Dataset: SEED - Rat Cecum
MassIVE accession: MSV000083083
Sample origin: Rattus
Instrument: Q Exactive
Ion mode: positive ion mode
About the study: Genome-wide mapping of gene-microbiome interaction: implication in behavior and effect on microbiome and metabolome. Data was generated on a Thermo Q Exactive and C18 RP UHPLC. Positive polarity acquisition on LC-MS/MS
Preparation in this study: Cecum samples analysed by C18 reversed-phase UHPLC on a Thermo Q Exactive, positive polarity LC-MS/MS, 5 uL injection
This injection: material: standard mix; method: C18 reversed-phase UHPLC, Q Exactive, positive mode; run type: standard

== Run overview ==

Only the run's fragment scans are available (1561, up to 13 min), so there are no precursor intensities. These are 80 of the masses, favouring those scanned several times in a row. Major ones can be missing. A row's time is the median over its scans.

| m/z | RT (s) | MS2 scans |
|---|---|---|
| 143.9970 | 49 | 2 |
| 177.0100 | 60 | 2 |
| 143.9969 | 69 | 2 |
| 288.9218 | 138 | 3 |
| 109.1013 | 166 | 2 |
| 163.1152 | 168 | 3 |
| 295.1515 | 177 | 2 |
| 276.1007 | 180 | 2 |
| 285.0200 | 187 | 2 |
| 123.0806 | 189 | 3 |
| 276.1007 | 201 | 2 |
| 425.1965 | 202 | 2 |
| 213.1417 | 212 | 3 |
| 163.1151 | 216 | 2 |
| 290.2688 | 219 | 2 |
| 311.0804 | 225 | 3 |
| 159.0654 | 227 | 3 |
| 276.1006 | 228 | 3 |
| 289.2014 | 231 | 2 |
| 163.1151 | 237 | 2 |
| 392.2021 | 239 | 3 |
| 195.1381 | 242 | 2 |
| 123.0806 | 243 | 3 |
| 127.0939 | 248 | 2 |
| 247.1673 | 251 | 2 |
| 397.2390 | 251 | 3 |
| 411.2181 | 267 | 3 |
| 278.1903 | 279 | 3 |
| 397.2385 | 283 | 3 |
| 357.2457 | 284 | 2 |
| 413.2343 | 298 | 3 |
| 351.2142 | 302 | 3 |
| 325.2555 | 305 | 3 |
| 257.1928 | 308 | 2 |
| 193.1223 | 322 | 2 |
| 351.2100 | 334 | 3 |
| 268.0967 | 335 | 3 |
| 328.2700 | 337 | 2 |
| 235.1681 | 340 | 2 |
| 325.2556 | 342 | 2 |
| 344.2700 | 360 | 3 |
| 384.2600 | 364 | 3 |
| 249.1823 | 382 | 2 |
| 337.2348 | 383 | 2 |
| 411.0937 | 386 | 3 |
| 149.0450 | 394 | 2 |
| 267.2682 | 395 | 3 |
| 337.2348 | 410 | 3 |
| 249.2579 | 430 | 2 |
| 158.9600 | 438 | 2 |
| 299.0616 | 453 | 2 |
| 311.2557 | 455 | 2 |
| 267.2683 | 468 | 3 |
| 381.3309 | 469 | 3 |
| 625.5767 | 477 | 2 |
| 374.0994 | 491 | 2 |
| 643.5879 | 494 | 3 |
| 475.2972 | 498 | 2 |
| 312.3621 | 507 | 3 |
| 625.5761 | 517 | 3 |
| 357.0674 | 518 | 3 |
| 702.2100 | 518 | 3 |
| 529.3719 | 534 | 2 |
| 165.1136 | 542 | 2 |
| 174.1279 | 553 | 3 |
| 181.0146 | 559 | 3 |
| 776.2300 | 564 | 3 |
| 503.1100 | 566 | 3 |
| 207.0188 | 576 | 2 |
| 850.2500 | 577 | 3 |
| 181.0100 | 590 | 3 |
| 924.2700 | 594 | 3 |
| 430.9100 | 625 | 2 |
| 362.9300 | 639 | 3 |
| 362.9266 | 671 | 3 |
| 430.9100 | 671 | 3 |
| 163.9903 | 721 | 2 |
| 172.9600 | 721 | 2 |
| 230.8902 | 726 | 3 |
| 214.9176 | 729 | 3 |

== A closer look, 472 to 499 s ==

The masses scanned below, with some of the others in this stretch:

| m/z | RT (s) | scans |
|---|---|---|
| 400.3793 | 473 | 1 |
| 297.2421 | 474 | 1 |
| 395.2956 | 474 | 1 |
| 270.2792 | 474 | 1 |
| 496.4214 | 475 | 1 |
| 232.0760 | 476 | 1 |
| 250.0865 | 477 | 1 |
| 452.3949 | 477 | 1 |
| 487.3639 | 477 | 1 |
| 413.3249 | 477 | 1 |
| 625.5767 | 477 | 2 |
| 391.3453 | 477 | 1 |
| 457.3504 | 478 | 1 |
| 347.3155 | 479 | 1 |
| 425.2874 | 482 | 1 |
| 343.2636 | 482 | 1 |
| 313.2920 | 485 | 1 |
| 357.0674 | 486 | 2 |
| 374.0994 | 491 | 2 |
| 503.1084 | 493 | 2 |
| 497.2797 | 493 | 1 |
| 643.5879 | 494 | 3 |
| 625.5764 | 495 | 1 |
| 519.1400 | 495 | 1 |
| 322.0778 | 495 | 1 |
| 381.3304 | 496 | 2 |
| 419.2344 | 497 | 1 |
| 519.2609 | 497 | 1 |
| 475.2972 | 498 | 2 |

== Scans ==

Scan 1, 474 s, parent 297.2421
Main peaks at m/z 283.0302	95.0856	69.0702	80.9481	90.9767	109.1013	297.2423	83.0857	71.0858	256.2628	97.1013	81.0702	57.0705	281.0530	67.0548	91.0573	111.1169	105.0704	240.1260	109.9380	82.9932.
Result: The ion is C18H33O3+.
Peak assignments: 297.2423 C18H33O3+ (precursor) | 111.1169 C8H15+ (C10H18O3 lost) | 109.1013 C8H13+ (C10H20O3 lost) | 105.0704 C8H9+ | 97.1013 C7H13+ | 95.0856 C7H11+ | 83.0857 C6H11+ | 81.0702 C6H9+ | 71.0858 C5H11+ | 69.0702 C5H9+ | 67.0548 C5H7+ | 57.0705 C4H9+

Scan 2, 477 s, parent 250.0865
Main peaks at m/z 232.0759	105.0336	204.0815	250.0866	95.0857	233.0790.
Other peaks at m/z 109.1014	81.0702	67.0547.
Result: [M+H]+ of C16H11NO2; best candidate, uncertain: 2-Cyano-3,3-diphenylacrylic acid, N#CC(C(=O)O)=C(c1ccccc1)c1ccccc1.
Peak assignments: 250.0866 C16H12NO2+ (precursor) | 232.0759 C16H10NO+ (H2O lost) | 204.0815 C15H10N+ (CH2O2 lost) | 105.0336 C7H5O+ (C9H7NO lost)
Possible structures for C16H11NO2 [M+H]+ (probability): 2-Cyano-3,3-diphenylacrylic acid, N#CC(C(=O)O)=C(c1ccccc1)c1ccccc1 66% | something else 34%

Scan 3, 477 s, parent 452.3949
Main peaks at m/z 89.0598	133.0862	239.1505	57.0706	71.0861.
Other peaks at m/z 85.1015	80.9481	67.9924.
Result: [M+NH4]+ of C24H50O6; a weak lead is CCCCCCCCCCCCCCOCCOCCOCCOCCOCCO or something close to it.
Peak assignments: 85.1015 C6H13+ | 71.0861 C5H11+ | 57.0706 C4H9+

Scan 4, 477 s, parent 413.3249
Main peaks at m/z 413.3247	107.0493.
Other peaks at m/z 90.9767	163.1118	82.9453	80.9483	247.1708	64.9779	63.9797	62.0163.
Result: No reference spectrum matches. Ranked ion formulas (unconfirmed): C24H45O5+, score 0.13. By mass alone: 163.1118 C11H15O+, 107.0493 C7H7O+.

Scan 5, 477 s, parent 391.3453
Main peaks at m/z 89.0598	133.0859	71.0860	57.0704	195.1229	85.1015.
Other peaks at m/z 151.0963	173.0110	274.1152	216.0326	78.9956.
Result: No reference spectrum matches. Formula: undetermined. By mass alone: 133.0859 C6H13O3+, 89.0598 C4H9O2+, 85.1015 C6H13+, 71.0860 C5H11+, 57.0704 C4H9+. Often a marker: 133.0859 (polyethylene glycol unit), 89.0598 (polyethylene glycol unit); isomers are possible.

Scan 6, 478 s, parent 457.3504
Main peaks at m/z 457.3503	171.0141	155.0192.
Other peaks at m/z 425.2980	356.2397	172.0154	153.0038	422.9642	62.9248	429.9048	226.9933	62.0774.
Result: Elutes with scan 3, and the two masses fit one molecule, C24H50O6, as [M+NH4]+ there and [M+Na]+ here. So this ion is probably C24H50NaO6+.

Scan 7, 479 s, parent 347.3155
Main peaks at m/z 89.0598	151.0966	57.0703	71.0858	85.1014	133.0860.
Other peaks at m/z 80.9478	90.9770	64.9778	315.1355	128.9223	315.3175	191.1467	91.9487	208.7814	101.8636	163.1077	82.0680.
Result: [M+H]+ of C20H42O4; a weak lead is 2-[2-(2-tetradecoxyethoxy)ethoxy]ethanol, CCCCCCCCCCCCCCOCCOCCOCCO or something close to it.
Peak assignments: 151.0966 C6H15O4+ (C14H28 lost) | 85.1014 C6H13+ | 71.0858 C5H11+ | 57.0703 C4H9+

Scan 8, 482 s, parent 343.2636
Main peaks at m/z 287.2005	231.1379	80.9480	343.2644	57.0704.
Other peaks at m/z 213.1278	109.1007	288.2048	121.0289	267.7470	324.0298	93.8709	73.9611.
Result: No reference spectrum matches. Formula: undetermined. Mass differences fit C4H8 to 287.2005. By mass alone: 109.1007 C8H13+, 57.0704 C4H9+.

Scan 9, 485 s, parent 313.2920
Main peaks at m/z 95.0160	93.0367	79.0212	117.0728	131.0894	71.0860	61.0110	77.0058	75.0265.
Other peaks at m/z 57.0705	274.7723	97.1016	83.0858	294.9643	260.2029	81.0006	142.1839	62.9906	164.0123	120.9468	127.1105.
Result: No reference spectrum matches. Formula: undetermined. By mass alone: 97.1016 C7H13+, 83.0858 C6H11+, 71.0860 C5H11+, 57.0705 C4H9+.

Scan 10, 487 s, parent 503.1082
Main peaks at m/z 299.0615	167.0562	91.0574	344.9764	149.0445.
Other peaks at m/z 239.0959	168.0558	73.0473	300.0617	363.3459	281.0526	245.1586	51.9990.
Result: Reads as siloxane background ion.

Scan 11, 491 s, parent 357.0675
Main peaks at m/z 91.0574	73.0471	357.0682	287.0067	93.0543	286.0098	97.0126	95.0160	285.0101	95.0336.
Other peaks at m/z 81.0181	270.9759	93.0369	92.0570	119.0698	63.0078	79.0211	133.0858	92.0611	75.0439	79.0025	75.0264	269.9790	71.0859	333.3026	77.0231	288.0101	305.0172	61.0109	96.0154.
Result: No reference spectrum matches. Formula: undetermined. By mass alone: 119.0698 C5H11O3+, 93.0543 C3H9O3+, 75.0439 C3H7O2+.

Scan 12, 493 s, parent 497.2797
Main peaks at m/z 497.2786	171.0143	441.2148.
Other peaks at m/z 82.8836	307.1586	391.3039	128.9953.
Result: The ion is C28H43NaO4P+. Another ion of the same compound would help confirm this.

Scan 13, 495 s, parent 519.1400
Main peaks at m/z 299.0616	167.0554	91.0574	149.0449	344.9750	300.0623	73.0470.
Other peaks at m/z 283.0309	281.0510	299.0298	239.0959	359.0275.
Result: Reads as siloxane background ion.

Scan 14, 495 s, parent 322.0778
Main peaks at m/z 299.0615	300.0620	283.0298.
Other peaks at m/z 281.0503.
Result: Reads as siloxane background ion.

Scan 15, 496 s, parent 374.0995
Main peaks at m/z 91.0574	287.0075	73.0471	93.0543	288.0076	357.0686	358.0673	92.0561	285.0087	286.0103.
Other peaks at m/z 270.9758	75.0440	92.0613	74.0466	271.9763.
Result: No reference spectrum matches. Formula: undetermined. By mass alone: 93.0543 C3H9O3+, 75.0440 C3H7O2+.

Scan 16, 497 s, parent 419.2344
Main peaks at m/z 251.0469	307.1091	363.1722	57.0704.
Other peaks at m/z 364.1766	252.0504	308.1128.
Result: [M+H]+ of C24H35O4P; a weak lead is CC(C)(C)c1ccc(OP(=O)(O)Oc2ccccc2C(C)(C)C)c(C(C)(C)C)c1 or something close to it.
Peak assignments: 363.1722 C20H28O4P+ (C4H8 lost) | 307.1091 C16H20O4P+ (C8H16 lost) | 251.0469 C12H12O4P+ (C12H24 lost) | 57.0704 C4H9+
Possible structures for C24H35O4P [M+H]+ (probability): CC(C)(C)c1ccc(OP(=O)(O)Oc2ccccc2C(C)(C)C)c(C(C)(C)C)c1 22% | CC(C)(C)c1ccc(OP(=O)(O)Oc2ccc(C(C)(C)C)cc2C(C)(C)C)cc1 (in silico) 5% | something else 73%

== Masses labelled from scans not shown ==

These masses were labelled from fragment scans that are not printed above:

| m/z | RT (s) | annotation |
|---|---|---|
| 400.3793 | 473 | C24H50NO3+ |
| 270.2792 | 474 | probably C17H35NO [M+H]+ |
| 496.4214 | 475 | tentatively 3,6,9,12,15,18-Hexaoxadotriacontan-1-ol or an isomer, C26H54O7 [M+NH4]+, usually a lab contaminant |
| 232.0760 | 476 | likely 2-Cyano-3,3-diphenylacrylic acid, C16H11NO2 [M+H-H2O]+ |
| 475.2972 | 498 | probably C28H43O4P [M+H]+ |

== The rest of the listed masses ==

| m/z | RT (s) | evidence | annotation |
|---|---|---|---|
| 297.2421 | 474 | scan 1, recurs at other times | C18H33O3+ (perhaps background, or a peak's tail) |
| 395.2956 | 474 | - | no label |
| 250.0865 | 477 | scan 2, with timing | probably [M+H]+ of the molecule that gives 232.0760 (likely 2-Cyano-3,3-diphenylacrylic acid) |
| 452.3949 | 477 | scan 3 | tentatively CCCCCCCCCCCCCCOCCOCCOCCOCCOCCO or an isomer, C24H50O6 [M+NH4]+, usually a lab contaminant |
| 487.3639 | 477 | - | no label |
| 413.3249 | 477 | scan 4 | no label |
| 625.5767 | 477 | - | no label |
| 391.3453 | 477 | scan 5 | no label |
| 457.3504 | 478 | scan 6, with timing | probably [M+Na]+ of the molecule that gives 452.3949 (tentatively CCCCCCCCCCCCCCOCCOCCOCCOCCOCCO or an isomer), usually a lab contaminant |
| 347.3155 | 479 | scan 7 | tentatively 2-[2-(2-tetradecoxyethoxy)ethoxy]ethanol or an isomer, C20H42O4 [M+H]+, usually a lab contaminant |
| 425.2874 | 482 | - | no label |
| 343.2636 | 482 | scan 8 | no label |
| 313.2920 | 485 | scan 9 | no label |
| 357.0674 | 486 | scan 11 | no label |
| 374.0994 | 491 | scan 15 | no label |
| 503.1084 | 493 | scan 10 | probably a siloxane background ion |
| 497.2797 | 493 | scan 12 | probably C28H43NaO4P+ |
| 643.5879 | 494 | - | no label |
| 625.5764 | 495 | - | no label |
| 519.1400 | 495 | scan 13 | probably a siloxane background ion |
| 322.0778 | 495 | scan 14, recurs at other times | probably a siloxane background ion (perhaps background, or a peak's tail) |
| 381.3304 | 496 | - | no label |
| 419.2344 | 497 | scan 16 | tentatively CC(C)(C)c1ccc(OP(=O)(O)Oc2ccccc2C(C)(C)C)c(C(C)(C)C)c1 or an isomer, C24H35O4P [M+H]+, usually a lab contaminant |
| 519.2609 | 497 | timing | probably [M+2Na-H]+ of the molecule that gives 475.2972 (C28H43O4P) |

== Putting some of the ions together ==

- At 476 s, 2 masses probably come from one molecule, likely 2-Cyano-3,3-diphenylacrylic acid (C16H11NO2): 232.0760 [M+H-H2O]+ and 250.0865 [M+H]+.
- At 477 s, 2 masses probably come from one molecule, tentatively CCCCCCCCCCCCCCOCCOCCOCCOCCOCCO or an isomer (C24H50O6), usually a lab contaminant: 452.3949 [M+NH4]+ and 457.3504 [M+Na]+.
- At 498 s, 2 masses probably come from one molecule, C28H43O4P: 475.2972 [M+H]+ and 519.2609 [M+2Na-H]+.